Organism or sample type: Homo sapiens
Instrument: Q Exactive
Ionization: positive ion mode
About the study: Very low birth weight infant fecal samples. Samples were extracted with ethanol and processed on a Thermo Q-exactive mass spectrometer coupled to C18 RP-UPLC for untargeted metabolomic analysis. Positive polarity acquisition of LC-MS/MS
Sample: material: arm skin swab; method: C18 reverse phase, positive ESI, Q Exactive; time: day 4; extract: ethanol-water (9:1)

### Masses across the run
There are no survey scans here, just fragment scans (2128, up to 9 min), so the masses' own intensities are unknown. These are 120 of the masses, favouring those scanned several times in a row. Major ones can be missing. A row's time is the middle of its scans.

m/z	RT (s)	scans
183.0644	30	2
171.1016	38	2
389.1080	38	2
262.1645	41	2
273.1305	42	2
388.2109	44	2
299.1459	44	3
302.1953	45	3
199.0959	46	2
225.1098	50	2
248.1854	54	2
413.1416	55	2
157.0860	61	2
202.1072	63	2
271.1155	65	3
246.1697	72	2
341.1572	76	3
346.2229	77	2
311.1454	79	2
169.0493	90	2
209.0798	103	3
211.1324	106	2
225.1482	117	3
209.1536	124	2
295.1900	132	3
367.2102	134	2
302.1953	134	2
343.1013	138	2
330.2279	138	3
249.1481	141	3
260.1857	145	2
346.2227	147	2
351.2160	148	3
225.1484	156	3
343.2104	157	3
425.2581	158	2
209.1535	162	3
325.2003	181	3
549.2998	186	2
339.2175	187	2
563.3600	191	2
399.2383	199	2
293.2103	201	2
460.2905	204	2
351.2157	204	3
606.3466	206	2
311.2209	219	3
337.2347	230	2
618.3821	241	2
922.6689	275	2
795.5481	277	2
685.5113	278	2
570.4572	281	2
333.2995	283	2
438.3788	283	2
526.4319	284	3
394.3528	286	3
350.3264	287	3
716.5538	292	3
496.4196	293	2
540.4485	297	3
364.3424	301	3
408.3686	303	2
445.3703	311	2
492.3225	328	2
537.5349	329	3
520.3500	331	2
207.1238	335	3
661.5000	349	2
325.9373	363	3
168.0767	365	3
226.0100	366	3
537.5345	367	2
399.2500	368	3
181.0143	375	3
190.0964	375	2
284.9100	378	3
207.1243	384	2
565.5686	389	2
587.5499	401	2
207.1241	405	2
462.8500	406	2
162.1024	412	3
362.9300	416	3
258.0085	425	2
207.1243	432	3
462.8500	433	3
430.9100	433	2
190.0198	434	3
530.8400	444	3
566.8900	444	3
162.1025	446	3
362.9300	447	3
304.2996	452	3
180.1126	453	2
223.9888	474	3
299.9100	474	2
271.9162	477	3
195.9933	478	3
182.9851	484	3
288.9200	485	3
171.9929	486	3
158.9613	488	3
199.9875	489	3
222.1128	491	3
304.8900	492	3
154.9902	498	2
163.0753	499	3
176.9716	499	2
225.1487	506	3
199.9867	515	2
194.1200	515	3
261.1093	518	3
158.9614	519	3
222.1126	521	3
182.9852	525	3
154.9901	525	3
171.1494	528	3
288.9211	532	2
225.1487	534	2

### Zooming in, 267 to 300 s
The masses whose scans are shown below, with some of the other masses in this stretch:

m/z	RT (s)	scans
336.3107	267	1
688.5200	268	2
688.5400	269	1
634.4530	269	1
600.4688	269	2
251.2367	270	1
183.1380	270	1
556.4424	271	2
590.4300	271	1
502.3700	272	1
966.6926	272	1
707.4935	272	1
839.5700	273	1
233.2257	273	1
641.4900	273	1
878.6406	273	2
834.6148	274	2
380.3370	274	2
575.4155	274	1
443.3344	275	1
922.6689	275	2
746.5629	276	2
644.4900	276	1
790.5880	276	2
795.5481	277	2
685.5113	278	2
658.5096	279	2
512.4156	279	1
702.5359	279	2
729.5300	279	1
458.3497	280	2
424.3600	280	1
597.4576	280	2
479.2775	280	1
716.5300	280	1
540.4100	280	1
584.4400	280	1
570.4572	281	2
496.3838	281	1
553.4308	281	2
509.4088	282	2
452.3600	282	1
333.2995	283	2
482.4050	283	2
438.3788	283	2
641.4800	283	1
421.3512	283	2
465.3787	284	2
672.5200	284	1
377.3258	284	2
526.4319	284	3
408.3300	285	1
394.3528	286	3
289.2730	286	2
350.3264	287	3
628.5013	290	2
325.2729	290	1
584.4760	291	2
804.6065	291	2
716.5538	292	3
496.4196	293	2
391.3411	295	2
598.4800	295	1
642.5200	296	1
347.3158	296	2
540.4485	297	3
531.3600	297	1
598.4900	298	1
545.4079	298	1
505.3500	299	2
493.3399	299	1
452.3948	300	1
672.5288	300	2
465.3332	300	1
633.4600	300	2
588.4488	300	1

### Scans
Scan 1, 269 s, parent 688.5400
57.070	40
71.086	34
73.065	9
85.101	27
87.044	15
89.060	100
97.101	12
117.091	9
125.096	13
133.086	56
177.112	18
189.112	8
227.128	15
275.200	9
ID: Low-mass fragments fit 97.101 C7H13+, 89.060 C4H9O2+, 87.044 C4H7O2+, 85.101 C6H13+, 73.065 C4H9O+, 71.086 C5H11+, 57.070 C4H9+.

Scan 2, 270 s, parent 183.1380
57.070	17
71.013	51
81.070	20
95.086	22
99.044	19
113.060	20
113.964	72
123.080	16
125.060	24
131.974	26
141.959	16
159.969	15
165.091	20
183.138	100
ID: Likely formula C11H18O2 ([M+H]+, ion C11H19O2+).
Peak formulas, by exact mass:
- 57.070 = C4H9+
- 71.013 = C3H3O2+
- 81.070 = C6H9+
- 95.086 = C7H11+
- 99.044 = C5H7O2+
- 113.060 = C6H9O2+
- 125.060 = C7H9O2+
- 183.138 = C11H19O2+ (precursor)

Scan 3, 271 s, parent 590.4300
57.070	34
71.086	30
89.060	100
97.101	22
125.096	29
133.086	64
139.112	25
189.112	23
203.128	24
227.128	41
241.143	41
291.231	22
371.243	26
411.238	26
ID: Tentative composition C31H60NO9+. A better scan would help confirm this.
Peak formulas, by exact mass:
- 57.070 = C4H9+
- 71.086 = C5H11+
- 97.101 = C7H13+
- 139.112 = C9H15O+
- 189.112 = C9H17O4+
- 203.128 = C10H19O4+
- 227.128 = C12H19O4+
- 241.143 = C13H21O4+
- 291.231 = C19H31O2+
- 371.243 = C20H35O6+
Ranked candidates for C31H56O9 [M+NH4]+:
- CCCCCCCCCc1ccc(OCCOCCOCCOCCOCCOCCOCCOCCO)cc1: 12%
- CCCCCCC(C)(C)c1ccc(OCCOCCOCCOCCOCCOCCOCCOCCO)cc1: 3%
- not listed: 85%

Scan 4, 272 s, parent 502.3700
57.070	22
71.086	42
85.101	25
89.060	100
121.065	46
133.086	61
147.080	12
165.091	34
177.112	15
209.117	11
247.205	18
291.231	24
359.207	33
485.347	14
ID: Likely formula C27H48O7 ([M+NH4]+, ion C27H52NO7+). Likely class: Benzene and substituted derivatives.
Peak formulas, by exact mass:
- 57.070 = C4H9+
- 71.086 = C5H11+
- 85.101 = C6H13+
- 121.065 = C8H9O+
- 147.080 = C10H11O+
- 165.091 = C10H13O2+
- 209.117 = C12H17O3+
- 247.205 = C17H27O+
- 359.207 = C18H31O7+
- 485.347 = C27H49O7+
Ranked candidates for C27H48O7 [M+NH4]+:
- CCCCCCC(C)(C)c1ccc(OCCOCCOCCOCCOCCOCCO)cc1: 21%
- CCCCCCCCCc1ccc(OCCOCCOCCOCCOCCOCCO)cc1: 14%
- not listed: 65%

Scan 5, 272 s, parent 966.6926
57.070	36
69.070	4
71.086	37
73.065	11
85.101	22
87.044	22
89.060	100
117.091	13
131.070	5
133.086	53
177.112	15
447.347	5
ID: [M+NH4]+ of C47H96O18; a weak lead is CCCCCCCCCCCCCOCCOCCOCCOCCOCCOCCOCCOCCOCCOCCOCCOCCOCCOCCOCCOCCOCCO or something close to it.
Peak formulas, by exact mass:
- 57.070 = C4H9+
- 69.070 = C5H9+
- 71.086 = C5H11+
- 73.065 = C4H9O+
- 85.101 = C6H13+
- 87.044 = C4H7O2+
- 89.060 = C4H9O2+
- 117.091 = C6H13O2+
- 131.070 = C6H11O3+
- 177.112 = C8H17O4+
- 447.347 = C28H47O4+
Ranked candidates for C47H96O18 [M+NH4]+:
- CCCCCCCCCCCCCOCCOCCOCCOCCOCCOCCOCCOCCOCCOCCOCCOCCOCCOCCOCCOCCOCCO: 28%
- CC(C)CCCCCCCCCCOCCOCCOCCOCCOCCOCCOCCOCCOCCOCCOCCOCCOCCOCCOCCOCCOCCO: 15%
- not listed: 57%

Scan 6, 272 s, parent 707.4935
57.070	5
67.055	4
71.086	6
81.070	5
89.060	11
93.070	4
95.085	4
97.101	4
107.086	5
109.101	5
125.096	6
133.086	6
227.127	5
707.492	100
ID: Likely formula C35H72O12 ([M+Na]+, ion C35H72NaO12+). This ion alone may not settle the call.
Peak formulas, by exact mass:
- 57.070 = C4H9+
- 67.055 = C5H7+
- 71.086 = C5H11+
- 81.070 = C6H9+
- 89.060 = C4H9O2+
- 93.070 = C7H9+
- 95.085 = C7H11+
- 97.101 = C7H13+
- 107.086 = C8H11+
- 109.101 = C8H13+
- 227.127 = C12H19O4+
- 707.492 = C35H72NaO12+ (precursor)

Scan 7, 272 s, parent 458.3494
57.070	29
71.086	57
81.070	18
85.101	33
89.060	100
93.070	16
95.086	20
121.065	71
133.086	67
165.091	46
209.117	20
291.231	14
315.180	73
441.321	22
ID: Likely formula C25H44O6 ([M+NH4]+, ion C25H48NO6+). Likely class: Benzene and substituted derivatives.
Peak formulas, by exact mass:
- 57.070 = C4H9+
- 71.086 = C5H11+
- 81.070 = C6H9+
- 85.101 = C6H13+
- 93.070 = C7H9+
- 95.086 = C7H11+
- 121.065 = C8H9O+
- 165.091 = C10H13O2+
- 209.117 = C12H17O3+
- 315.180 = C16H27O6+
- 441.321 = C25H45O6+
Ranked candidates for C25H44O6 [M+NH4]+:
- CCCCCCC(C)(C)c1ccc(OCCOCCOCCOCCOCCO)cc1: 28%
- CCCCCCCCCc1ccc(OCCOCCOCCOCCOCCO)cc1: 14%
- not listed: 58%

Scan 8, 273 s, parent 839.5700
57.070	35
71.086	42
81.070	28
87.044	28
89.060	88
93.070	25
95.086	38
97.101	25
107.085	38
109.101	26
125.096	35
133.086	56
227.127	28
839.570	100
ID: Likely formula C41H84O15 ([M+Na]+, ion C41H84NaO15+). This ion alone may not settle the call.
Peak formulas, by exact mass:
- 57.070 = C4H9+
- 71.086 = C5H11+
- 81.070 = C6H9+
- 87.044 = C4H7O2+
- 89.060 = C4H9O2+
- 93.070 = C7H9+
- 95.086 = C7H11+
- 97.101 = C7H13+
- 107.085 = C8H11+
- 109.101 = C8H13+
- 227.127 = C12H19O4+
- 839.570 = C41H84NaO15+ (precursor)

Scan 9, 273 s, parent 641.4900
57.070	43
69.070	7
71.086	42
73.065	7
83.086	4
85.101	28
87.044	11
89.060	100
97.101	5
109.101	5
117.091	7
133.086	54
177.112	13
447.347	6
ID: Tentative composition C32H69N2O10+. This ion alone may not settle the call.
Peak formulas, by exact mass:
- 57.070 = C4H9+
- 69.070 = C5H9+
- 71.086 = C5H11+
- 73.065 = C4H9O+
- 83.086 = C6H11+
- 85.101 = C6H13+
- 87.044 = C4H7O2+
- 89.060 = C4H9O2+
- 97.101 = C7H13+
- 109.101 = C8H13+
- 117.091 = C6H13O2+
- 177.112 = C8H17O4+

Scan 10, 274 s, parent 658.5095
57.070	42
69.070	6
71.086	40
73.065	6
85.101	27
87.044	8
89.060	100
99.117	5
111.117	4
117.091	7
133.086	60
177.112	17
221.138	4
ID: [M+NH4]+ of C33H68O11; a weak lead is C13-Alcohol-10-ethoxylate, CCCCCCCCCCCCCOCCOCCOCCOCCOCCOCCOCCOCCOCCOCCO or something close to it. Likely class: Organooxygen compounds.
Peak formulas, by exact mass:
- 57.070 = C4H9+
- 69.070 = C5H9+
- 71.086 = C5H11+
- 73.065 = C4H9O+
- 85.101 = C6H13+
- 87.044 = C4H7O2+
- 89.060 = C4H9O2+
- 99.117 = C7H15+
- 111.117 = C8H15+
- 117.091 = C6H13O2+
- 177.112 = C8H17O4+
- 221.138 = C10H21O5+
Ranked candidates for C33H68O11 [M+NH4]+:
- C13-Alcohol-10-ethoxylate, CCCCCCCCCCCCCOCCOCCOCCOCCOCCOCCOCCOCCOCCOCCO: 38%
- CC(C)CCCCCCCCCCOCCOCCOCCOCCOCCOCCOCCOCCOCCOCCO: 4%
- not listed: 58%

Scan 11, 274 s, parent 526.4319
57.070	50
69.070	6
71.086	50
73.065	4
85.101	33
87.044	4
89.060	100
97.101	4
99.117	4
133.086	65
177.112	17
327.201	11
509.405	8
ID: [M+NH4]+ of C27H56O8; a weak lead is CCCCCCCCCCCCCOCCOCCOCCOCCOCCOCCOCCO or something close to it. Likely class: Organooxygen compounds.
Peak formulas, by exact mass:
- 57.070 = C4H9+
- 69.070 = C5H9+
- 71.086 = C5H11+
- 73.065 = C4H9O+
- 85.101 = C6H13+
- 87.044 = C4H7O2+
- 97.101 = C7H13+
- 99.117 = C7H15+
- 327.201 = C14H31O8+
- 509.405 = C27H57O8+

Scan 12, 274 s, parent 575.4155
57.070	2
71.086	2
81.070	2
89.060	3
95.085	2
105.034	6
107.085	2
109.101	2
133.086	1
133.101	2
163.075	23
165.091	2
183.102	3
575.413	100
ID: Likely formula C29H60O9 ([M+Na]+, ion C29H60NaO9+). This ion alone may not settle the call.
Peak formulas, by exact mass:
- 57.070 = C4H9+
- 71.086 = C5H11+
- 81.070 = C6H9+
- 89.060 = C4H9O2+
- 95.085 = C7H11+
- 105.034 = C7H5O+
- 107.085 = C8H11+
- 109.101 = C8H13+
- 163.075 = C10H11O2+
- 165.091 = C10H13O2+
- 183.102 = C10H15O3+
- 575.413 = C29H60NaO9+ (precursor)

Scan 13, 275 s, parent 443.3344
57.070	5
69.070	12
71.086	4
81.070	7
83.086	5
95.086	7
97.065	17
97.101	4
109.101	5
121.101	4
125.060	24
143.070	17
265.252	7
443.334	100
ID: Likely formula C23H48O6 ([M+Na]+, ion C23H48NaO6+). Likely class: Organooxygen compounds. This ion alone may not settle the call.
Peak formulas, by exact mass:
- 57.070 = C4H9+
- 69.070 = C5H9+
- 71.086 = C5H11+
- 81.070 = C6H9+
- 83.086 = C6H11+
- 95.086 = C7H11+
- 97.065 = C6H9O+
- 97.101 = C7H13+
- 109.101 = C8H13+
- 125.060 = C7H9O2+
- 143.070 = C7H11O3+
- 443.334 = C23H48NaO6+ (precursor)

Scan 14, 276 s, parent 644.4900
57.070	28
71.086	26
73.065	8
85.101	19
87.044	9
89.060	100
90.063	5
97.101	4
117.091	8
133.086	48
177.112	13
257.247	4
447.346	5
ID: [M+NH4]+ of C32H66O11; a weak lead is CCCCCCCCCCCCOCCOCCOCCOCCOCCOCCOCCOCCOCCOCCO or something close to it.
Peak formulas, by exact mass:
- 57.070 = C4H9+
- 71.086 = C5H11+
- 73.065 = C4H9O+
- 85.101 = C6H13+
- 87.044 = C4H7O2+
- 89.060 = C4H9O2+
- 97.101 = C7H13+
- 117.091 = C6H13O2+
- 177.112 = C8H17O4+
- 257.247 = C16H33O2+

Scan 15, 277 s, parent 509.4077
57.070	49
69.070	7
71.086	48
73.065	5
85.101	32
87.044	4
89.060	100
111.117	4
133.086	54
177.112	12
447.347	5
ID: Comes out with scan 11, and the two masses fit one molecule, C27H56O8, as [M+NH4]+ there and [M+H]+ here. From this scan alone: Low-mass fragments fit 89.060 C4H9O2+, 85.101 C6H13+, 71.086 C5H11+, 69.070 C5H9+, 57.070 C4H9+.

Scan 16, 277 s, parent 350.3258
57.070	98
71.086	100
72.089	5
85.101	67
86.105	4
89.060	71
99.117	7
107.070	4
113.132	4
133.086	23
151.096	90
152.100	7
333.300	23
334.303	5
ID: [M+NH4]+ of C19H40O4; a weak lead is 2-[2-(2-tridecoxyethoxy)ethoxy]ethanol, CCCCCCCCCCCCCOCCOCCOCCO or something close to it. Likely class: Organooxygen compounds.
Peak formulas, by exact mass:
- 57.070 = C4H9+
- 71.086 = C5H11+
- 85.101 = C6H13+
- 99.117 = C7H15+
- 107.070 = C4H11O3+
- 113.132 = C8H17+
- 151.096 = C6H15O4+
- 333.300 = C19H41O4+

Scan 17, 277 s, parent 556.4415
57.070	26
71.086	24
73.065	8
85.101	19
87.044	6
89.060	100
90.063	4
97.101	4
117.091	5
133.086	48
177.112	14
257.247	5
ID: [M+NH4]+ of C28H58O9; probably Octaethylene glycol monododecyl ether, CCCCCCCCCCCCOCCOCCOCCOCCOCCOCCOCCOCCO or a near isomer. Likely class: Organooxygen compounds.
Peak formulas, by exact mass:
- 57.070 = C4H9+
- 71.086 = C5H11+
- 73.065 = C4H9O+
- 85.101 = C6H13+
- 87.044 = C4H7O2+
- 89.060 = C4H9O2+
- 97.101 = C7H13+
- 117.091 = C6H13O2+
- 177.112 = C8H17O4+
- 257.247 = C16H33O2+

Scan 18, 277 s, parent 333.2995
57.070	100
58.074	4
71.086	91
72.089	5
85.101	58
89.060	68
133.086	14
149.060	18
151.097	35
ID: Comes out with scan 16, and together they fit one molecule, C19H40O4, as [M+NH4]+ there and [M+H]+ here. [M+H]+ of C19H40O4; a weak lead is 2-[2-(2-tridecoxyethoxy)ethoxy]ethanol, CCCCCCCCCCCCCOCCOCCOCCO or something close to it. Likely class: Organooxygen compounds.
Peak formulas, by exact mass:
- 57.070 = C4H9+
- 71.086 = C5H11+
- 85.101 = C6H13+
- 151.097 = C6H15O4+

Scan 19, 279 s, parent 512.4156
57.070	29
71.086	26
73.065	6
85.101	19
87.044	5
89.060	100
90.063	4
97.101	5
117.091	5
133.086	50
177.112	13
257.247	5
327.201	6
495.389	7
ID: [M+NH4]+ of C26H54O8; a weak lead is Dodecylheptaglycol, CCCCCCCCCCCCOCCOCCOCCOCCOCCOCCOCCO or something close to it.
Peak formulas, by exact mass:
- 57.070 = C4H9+
- 71.086 = C5H11+
- 73.065 = C4H9O+
- 85.101 = C6H13+
- 87.044 = C4H7O2+
- 89.060 = C4H9O2+
- 97.101 = C7H13+
- 117.091 = C6H13O2+
- 177.112 = C8H17O4+
- 257.247 = C16H33O2+
- 327.201 = C14H31O8+
- 495.389 = C26H55O8+

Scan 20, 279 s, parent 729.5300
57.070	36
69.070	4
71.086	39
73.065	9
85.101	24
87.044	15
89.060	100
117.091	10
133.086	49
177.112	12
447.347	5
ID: Low-mass fragments fit 89.060 C4H9O2+, 87.044 C4H7O2+, 85.101 C6H13+, 73.065 C4H9O+, 71.086 C5H11+, 57.070 C4H9+.

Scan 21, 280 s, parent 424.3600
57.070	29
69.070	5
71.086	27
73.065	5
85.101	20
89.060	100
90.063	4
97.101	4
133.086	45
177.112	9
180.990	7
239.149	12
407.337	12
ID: [M+NH4]+ of C22H46O6; a weak lead is Laureth-5, CCCCCCCCCCCCOCCOCCOCCOCCOCCO or something close to it.
Peak formulas, by exact mass:
- 57.070 = C4H9+
- 69.070 = C5H9+
- 71.086 = C5H11+
- 73.065 = C4H9O+
- 85.101 = C6H13+
- 97.101 = C7H13+
- 239.149 = C10H23O6+
- 407.337 = C22H47O6+

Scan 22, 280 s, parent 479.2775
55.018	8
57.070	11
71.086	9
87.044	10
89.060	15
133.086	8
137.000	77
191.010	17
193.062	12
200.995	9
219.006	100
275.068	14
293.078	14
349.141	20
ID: Appears at about the same time as scan 7, and together they fit one molecule, C25H44O6, as [M+NH4]+ there and [M+K]+ here. Going by this scan only: Ranked ion formulas (unconfirmed): C23H44O8P+, score 0.57. Top candidate: [M+H]+ of C23H43O8P. If C23H44O8P+: peaks explained: 349.141 C15H26O7P+, 293.078 C11H18O7P+, 219.006 C7H8O6P+, 200.995 C7H6O5P+, 193.062 C7H14O4P+, 191.010 C6H8O5P+, 137.000 C3H6O4P+, 89.060 C4H9O2+, 87.044 C4H7O2+, 71.086 C5H11+, 57.070 C4H9+, 55.018 C3H3O+.

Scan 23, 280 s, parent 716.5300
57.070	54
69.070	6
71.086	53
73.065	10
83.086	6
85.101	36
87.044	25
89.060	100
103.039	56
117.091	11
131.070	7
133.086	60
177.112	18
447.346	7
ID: Ranked ion formulas (unconfirmed): C39H74NO10+, score 0.55. If C39H74NO10+: assigned ions: 131.070 C6H11O3+, 117.091 C6H13O2+, 103.039 C4H7O3+, 87.044 C4H7O2+, 85.101 C6H13+, 83.086 C6H11+, 73.065 C4H9O+, 71.086 C5H11+, 69.070 C5H9+, 57.070 C4H9+.

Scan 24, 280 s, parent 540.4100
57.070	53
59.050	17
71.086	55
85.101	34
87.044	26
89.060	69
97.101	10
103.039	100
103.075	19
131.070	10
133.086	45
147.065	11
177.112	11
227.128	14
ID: [M+NH4]+ of C27H54O9; a weak lead is CCCCCCCCCCCCCOCCOCCOCCOCCOCCOCCOCC(=O)O or something close to it. Likely class: Carboxylic acids and derivatives.
Peak formulas, by exact mass:
- 57.070 = C4H9+
- 59.050 = C3H7O+
- 71.086 = C5H11+
- 85.101 = C6H13+
- 87.044 = C4H7O2+
- 89.060 = C4H9O2+
- 97.101 = C7H13+
- 103.039 = C4H7O3+
- 103.075 = C5H11O2+
- 131.070 = C6H11O3+
- 147.065 = C6H11O4+
- 177.112 = C8H17O4+
- 227.128 = C12H19O4+

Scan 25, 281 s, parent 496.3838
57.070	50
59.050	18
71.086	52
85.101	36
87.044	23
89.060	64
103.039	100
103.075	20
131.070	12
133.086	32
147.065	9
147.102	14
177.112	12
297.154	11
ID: [M+NH4]+ of C25H50O8; a weak lead is CCCCCCCCCCCCCOCCOCCOCCOCCOCCOCC(=O)O or something close to it. Likely class: Carboxylic acids and derivatives.
Peak formulas, by exact mass:
- 57.070 = C4H9+
- 59.050 = C3H7O+
- 71.086 = C5H11+
- 85.101 = C6H13+
- 87.044 = C4H7O2+
- 89.060 = C4H9O2+
- 103.039 = C4H7O3+
- 103.075 = C5H11O2+
- 131.070 = C6H11O3+
- 147.065 = C6H11O4+
- 147.102 = C7H15O3+
- 177.112 = C8H17O4+
- 297.154 = C12H25O8+

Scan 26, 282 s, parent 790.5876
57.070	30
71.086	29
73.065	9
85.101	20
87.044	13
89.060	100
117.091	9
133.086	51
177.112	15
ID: Likely formula C39H80O14 ([M+NH4]+, ion C39H84NO14+).
Peak formulas, by exact mass:
- 57.070 = C4H9+
- 71.086 = C5H11+
- 73.065 = C4H9O+
- 85.101 = C6H13+
- 87.044 = C4H7O2+
- 89.060 = C4H9O2+
- 117.091 = C6H13O2+
- 177.112 = C8H17O4+
Ranked candidates for C39H80O14 [M+NH4]+:
- CCCCCCCCCCCCCOCCOCCOCCOCCOCCOCCOCCOCCOCCOCCOCCOCCOCCO: 26%
- CC(C)CCCCCCCCCCOCCOCCOCCOCCOCCOCCOCCOCCOCCOCCOCCOCCOCCO: 5%
- not listed: 69%

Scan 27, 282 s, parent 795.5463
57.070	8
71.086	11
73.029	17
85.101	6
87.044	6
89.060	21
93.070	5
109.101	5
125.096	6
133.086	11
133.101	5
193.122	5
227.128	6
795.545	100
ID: Comes out with scan 26, and the two masses fit one molecule, C39H80O14, as [M+NH4]+ there and [M+Na]+ here. The ion is then C39H80NaO14+.
Peak formulas, by exact mass:
- 57.070 = C4H9+
- 71.086 = C5H11+
- 73.029 = C3H5O2+
- 85.101 = C6H13+
- 87.044 = C4H7O2+
- 89.060 = C4H9O2+
- 93.070 = C7H9+
- 109.101 = C8H13+
- 193.122 = C12H17O2+
- 227.128 = C12H19O4+
- 795.545 = C39H80NaO14+ (precursor)

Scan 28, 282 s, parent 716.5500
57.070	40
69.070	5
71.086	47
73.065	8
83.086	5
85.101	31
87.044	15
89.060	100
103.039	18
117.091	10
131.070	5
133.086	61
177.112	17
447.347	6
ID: [M+NH4]+ of C36H74O12; a weak lead is CCCCCCCCCCCCCCOCCOCCOCCOCCOCCOCCOCCOCCOCCOCCOCCO or something close to it. Likely class: Organooxygen compounds.
Peak formulas, by exact mass:
- 57.070 = C4H9+
- 69.070 = C5H9+
- 71.086 = C5H11+
- 73.065 = C4H9O+
- 83.086 = C6H11+
- 85.101 = C6H13+
- 87.044 = C4H7O2+
- 89.060 = C4H9O2+
- 103.039 = C4H7O3+
- 117.091 = C6H13O2+
- 131.070 = C6H11O3+
- 177.112 = C8H17O4+

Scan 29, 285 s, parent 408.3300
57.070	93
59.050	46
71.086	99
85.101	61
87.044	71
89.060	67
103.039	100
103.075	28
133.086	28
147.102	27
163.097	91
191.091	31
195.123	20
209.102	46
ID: Likely formula C21H42O6 ([M+NH4]+, ion C21H46NO6+). Likely class: Carboxylic acids and derivatives.
Peak formulas, by exact mass:
- 57.070 = C4H9+
- 59.050 = C3H7O+
- 71.086 = C5H11+
- 85.101 = C6H13+
- 87.044 = C4H7O2+
- 103.039 = C4H7O3+
- 103.075 = C5H11O2+
- 147.102 = C7H15O3+
- 163.097 = C7H15O4+
- 191.091 = C8H15O5+
- 195.123 = C8H19O5+
- 209.102 = C8H17O6+

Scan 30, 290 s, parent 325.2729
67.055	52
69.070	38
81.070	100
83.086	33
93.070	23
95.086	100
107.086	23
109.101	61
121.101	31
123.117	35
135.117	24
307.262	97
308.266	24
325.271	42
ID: Composition C20H37O3+; not identified further.
Peak formulas, by exact mass:
- 67.055 = C5H7+
- 69.070 = C5H9+
- 81.070 = C6H9+
- 83.086 = C6H11+
- 93.070 = C7H9+
- 95.086 = C7H11+
- 107.086 = C8H11+
- 109.101 = C8H13+
- 123.117 = C9H15+
- 135.117 = C10H15+
- 307.262 = C20H35O2+
- 325.271 = C20H37O3+ (precursor)

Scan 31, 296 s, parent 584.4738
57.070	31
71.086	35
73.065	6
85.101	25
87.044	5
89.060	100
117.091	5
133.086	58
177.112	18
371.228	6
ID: [M+NH4]+ of C30H62O9; a weak lead is CCCCCCCCCCCCCCOCCOCCOCCOCCOCCOCCOCCOCCO or something close to it. Likely class: Organooxygen compounds.
Peak formulas, by exact mass:
- 57.070 = C4H9+
- 71.086 = C5H11+
- 73.065 = C4H9O+
- 85.101 = C6H13+
- 87.044 = C4H7O2+
- 89.060 = C4H9O2+
- 117.091 = C6H13O2+
- 177.112 = C8H17O4+
- 371.228 = C16H35O9+

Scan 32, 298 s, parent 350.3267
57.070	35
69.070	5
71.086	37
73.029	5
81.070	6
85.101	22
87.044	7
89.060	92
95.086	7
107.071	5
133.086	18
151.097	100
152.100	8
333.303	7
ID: [M+NH4]+ of C19H40O4; a weak lead is 2-[2-(2-tridecoxyethoxy)ethoxy]ethanol, CCCCCCCCCCCCCOCCOCCOCCO or something close to it. Likely class: Organooxygen compounds.
Peak formulas, by exact mass:
- 57.070 = C4H9+
- 69.070 = C5H9+
- 71.086 = C5H11+
- 73.029 = C3H5O2+
- 81.070 = C6H9+
- 85.101 = C6H13+
- 87.044 = C4H7O2+
- 95.086 = C7H11+
- 107.071 = C4H11O3+
- 151.097 = C6H15O4+

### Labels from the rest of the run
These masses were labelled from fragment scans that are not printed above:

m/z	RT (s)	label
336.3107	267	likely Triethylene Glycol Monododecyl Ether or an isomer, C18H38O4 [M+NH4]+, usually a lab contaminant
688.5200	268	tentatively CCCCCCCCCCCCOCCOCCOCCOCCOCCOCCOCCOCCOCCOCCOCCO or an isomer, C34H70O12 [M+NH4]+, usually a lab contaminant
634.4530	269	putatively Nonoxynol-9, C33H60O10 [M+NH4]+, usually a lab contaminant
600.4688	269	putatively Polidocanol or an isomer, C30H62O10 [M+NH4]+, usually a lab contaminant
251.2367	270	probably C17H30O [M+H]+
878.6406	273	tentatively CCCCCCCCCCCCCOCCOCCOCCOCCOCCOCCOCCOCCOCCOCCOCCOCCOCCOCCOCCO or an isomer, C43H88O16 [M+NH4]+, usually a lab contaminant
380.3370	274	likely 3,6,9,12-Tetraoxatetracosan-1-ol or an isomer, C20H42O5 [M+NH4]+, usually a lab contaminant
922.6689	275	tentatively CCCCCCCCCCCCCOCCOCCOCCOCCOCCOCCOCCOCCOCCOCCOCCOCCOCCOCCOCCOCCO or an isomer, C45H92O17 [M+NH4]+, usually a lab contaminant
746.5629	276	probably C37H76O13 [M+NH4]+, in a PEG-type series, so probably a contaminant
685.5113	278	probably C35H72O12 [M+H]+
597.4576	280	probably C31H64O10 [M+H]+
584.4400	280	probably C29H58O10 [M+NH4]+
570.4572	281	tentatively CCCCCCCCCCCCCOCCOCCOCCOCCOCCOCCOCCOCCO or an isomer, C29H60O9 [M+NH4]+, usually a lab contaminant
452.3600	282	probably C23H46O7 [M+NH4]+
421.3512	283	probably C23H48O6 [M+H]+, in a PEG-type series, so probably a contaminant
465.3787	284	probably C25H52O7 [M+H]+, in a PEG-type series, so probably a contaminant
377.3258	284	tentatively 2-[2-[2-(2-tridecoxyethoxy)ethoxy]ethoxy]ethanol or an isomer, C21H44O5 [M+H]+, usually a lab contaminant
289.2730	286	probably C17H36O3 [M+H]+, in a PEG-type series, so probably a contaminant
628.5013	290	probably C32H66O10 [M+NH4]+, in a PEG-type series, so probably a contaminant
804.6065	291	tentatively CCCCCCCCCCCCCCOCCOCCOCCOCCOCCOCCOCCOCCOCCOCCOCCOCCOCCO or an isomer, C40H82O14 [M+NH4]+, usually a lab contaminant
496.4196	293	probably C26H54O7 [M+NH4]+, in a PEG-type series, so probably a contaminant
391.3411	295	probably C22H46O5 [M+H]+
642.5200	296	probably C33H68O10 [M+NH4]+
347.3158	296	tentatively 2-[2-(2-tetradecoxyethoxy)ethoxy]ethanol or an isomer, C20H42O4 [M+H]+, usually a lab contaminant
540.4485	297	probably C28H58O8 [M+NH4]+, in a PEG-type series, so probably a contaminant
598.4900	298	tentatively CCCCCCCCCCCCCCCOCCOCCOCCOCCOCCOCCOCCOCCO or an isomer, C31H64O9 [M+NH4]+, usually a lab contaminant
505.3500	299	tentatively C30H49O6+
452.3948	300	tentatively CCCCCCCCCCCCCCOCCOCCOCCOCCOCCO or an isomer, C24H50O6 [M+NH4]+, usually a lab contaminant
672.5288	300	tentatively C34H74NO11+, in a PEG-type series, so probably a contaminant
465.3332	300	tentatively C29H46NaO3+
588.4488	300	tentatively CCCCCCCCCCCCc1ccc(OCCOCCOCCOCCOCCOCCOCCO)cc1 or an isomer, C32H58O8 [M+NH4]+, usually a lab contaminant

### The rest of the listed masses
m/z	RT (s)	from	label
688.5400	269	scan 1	no label
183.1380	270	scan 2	probably C11H18O2 [M+H]+
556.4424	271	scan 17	likely Octaethylene glycol monododecyl ether or an isomer, C28H58O9 [M+NH4]+, usually a lab contaminant
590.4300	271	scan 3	tentatively C31H60NO9+, in a PEG-type series, so probably a contaminant
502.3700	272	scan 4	probably C27H48O7 [M+NH4]+, in a PEG-type series, so probably a contaminant
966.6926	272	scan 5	tentatively CCCCCCCCCCCCCOCCOCCOCCOCCOCCOCCOCCOCCOCCOCCOCCOCCOCCOCCOCCOCCOCCO or an isomer, C47H96O18 [M+NH4]+, usually a lab contaminant
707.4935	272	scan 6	probably C35H72O12 [M+Na]+
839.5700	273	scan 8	probably C41H84O15 [M+Na]+
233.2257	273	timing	probably [M+H-H2O]+ of the molecule that gives 251.2367 (C17H30O)
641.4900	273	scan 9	tentatively C32H69N2O10+
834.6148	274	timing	probably [M+NH4]+ of the molecule that gives 839.5700 (C41H84O15)
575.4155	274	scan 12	probably C29H60O9 [M+Na]+
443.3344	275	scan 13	probably C23H48O6 [M+Na]+
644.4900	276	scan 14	tentatively CCCCCCCCCCCCOCCOCCOCCOCCOCCOCCOCCOCCOCCOCCO or an isomer, C32H66O11 [M+NH4]+, usually a lab contaminant
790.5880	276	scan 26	probably C39H80O14 [M+NH4]+, in a PEG-type series, so probably a contaminant
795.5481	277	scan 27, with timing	probably [M+Na]+ of the molecule that gives 790.5880 (C39H80O14), in a PEG-type series, so probably a contaminant
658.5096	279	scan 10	tentatively C13-Alcohol-10-ethoxylate or an isomer, C33H68O11 [M+NH4]+, usually a lab contaminant
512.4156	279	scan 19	tentatively Dodecylheptaglycol or an isomer, C26H54O8 [M+NH4]+, usually a lab contaminant
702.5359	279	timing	probably [M+NH4]+ of the molecule that gives 685.5113 (C35H72O12)
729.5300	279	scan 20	no label
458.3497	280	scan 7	probably C25H44O6 [M+NH4]+
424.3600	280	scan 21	tentatively Laureth-5 or an isomer, C22H46O6 [M+NH4]+, usually a lab contaminant
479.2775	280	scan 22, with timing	probably [M+K]+ of the molecule that gives 458.3497 (C25H44O6)
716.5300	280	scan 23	no label
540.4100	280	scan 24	tentatively CCCCCCCCCCCCCOCCOCCOCCOCCOCCOCCOCC(=O)O or an isomer, C27H54O9 [M+NH4]+, usually a lab contaminant
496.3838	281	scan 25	tentatively CCCCCCCCCCCCCOCCOCCOCCOCCOCCOCC(=O)O or an isomer, C25H50O8 [M+NH4]+, usually a lab contaminant
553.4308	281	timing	probably [M+H]+ of the molecule that gives 570.4572 (tentatively CCCCCCCCCCCCCOCCOCCOCCOCCOCCOCCOCCOCCO or an isomer), usually a lab contaminant
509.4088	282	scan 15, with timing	probably [M+H]+ of the molecule that gives 526.4319 (tentatively CCCCCCCCCCCCCOCCOCCOCCOCCOCCOCCOCCO or an isomer), usually a lab contaminant
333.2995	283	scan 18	tentatively 2-[2-(2-tridecoxyethoxy)ethoxy]ethanol or an isomer, C19H40O4 [M+H]+, usually a lab contaminant
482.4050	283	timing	probably [M+NH4]+ of the molecule that gives 465.3787 (C25H52O7), in a PEG-type series, so probably a contaminant
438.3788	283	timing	probably [M+NH4]+ of the molecule that gives 421.3512 (C23H48O6), in a PEG-type series, so probably a contaminant
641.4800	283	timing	probably [M+H]+ of the molecule that gives 658.5096 (tentatively C13-Alcohol-10-ethoxylate or an isomer), usually a lab contaminant
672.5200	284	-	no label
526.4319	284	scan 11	tentatively CCCCCCCCCCCCCOCCOCCOCCOCCOCCOCCOCCO or an isomer, C27H56O8 [M+NH4]+, usually a lab contaminant
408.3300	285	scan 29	probably C21H42O6 [M+NH4]+
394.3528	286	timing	probably [M+NH4]+ of the molecule that gives 377.3258 (C21H44O5), usually a lab contaminant
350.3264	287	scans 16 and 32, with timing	probably [M+NH4]+ of the molecule that gives 333.2995 (tentatively 2-[2-(2-tridecoxyethoxy)ethoxy]ethanol or an isomer), usually a lab contaminant
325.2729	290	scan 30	C20H37O3+
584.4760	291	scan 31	tentatively CCCCCCCCCCCCCCOCCOCCOCCOCCOCCOCCOCCOCCO or an isomer, C30H62O9 [M+NH4]+, usually a lab contaminant
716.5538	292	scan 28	tentatively CCCCCCCCCCCCCCOCCOCCOCCOCCOCCOCCOCCOCCOCCOCCOCCO or an isomer, C36H74O12 [M+NH4]+, usually a lab contaminant
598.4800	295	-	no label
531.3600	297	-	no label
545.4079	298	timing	probably [M+Na]+ of the molecule that gives 540.4485 (C28H58O8), in a PEG-type series, so probably a contaminant
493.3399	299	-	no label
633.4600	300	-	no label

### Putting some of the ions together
- At 270 s, 2 masses probably come from one molecule, C17H30O: 251.2367 [M+H]+ and 233.2257 [M+H-H2O]+.
- At 273 s, 2 masses probably come from one molecule, C41H84O15: 839.5700 [M+Na]+ and 834.6148 [M+NH4]+.
- At 276 s, 2 masses probably come from one molecule, C39H80O14, in a PEG-type series, so probably a contaminant: 790.5880 [M+NH4]+ and 795.5481 [M+Na]+.
- At 278 s, 2 masses probably come from one molecule, C35H72O12: 685.5113 [M+H]+ and 702.5359 [M+NH4]+.
- At 279 s, 2 masses probably come from one molecule, tentatively C13-Alcohol-10-ethoxylate or an isomer (C33H68O11), usually a lab contaminant: 658.5096 [M+NH4]+ and 641.4800 [M+H]+.
- At 280 s, 2 masses probably come from one molecule, C25H44O6: 458.3497 [M+NH4]+ and 479.2775 [M+K]+.
- At 281 s, 2 masses probably come from one molecule, tentatively CCCCCCCCCCCCCOCCOCCOCCOCCOCCOCCOCCOCCO or an isomer (C29H60O9), usually a lab contaminant: 570.4572 [M+NH4]+ and 553.4308 [M+H]+.
- At 283 s, 2 masses probably come from one molecule, tentatively 2-[2-(2-tridecoxyethoxy)ethoxy]ethanol or an isomer (C19H40O4), usually a lab contaminant: 333.2995 [M+H]+ and 350.3264 [M+NH4]+.
- At 283 s, 2 masses probably come from one molecule, C23H48O6, in a PEG-type series, so probably a contaminant: 421.3512 [M+H]+ and 438.3788 [M+NH4]+.
- At 284 s, 2 masses probably come from one molecule, C25H52O7, in a PEG-type series, so probably a contaminant: 465.3787 [M+H]+ and 482.4050 [M+NH4]+.
- At 284 s, 2 masses probably come from one molecule, tentatively 2-[2-[2-(2-tridecoxyethoxy)ethoxy]ethoxy]ethanol or an isomer (C21H44O5), usually a lab contaminant: 377.3258 [M+H]+ and 394.3528 [M+NH4]+.
- At 284 s, 2 masses probably come from one molecule, tentatively CCCCCCCCCCCCCOCCOCCOCCOCCOCCOCCOCCO or an isomer (C27H56O8), usually a lab contaminant: 526.4319 [M+NH4]+ and 509.4088 [M+H]+.
- At 297 s, 2 masses probably come from one molecule, C28H58O8, in a PEG-type series, so probably a contaminant: 540.4485 [M+NH4]+ and 545.4079 [M+Na]+.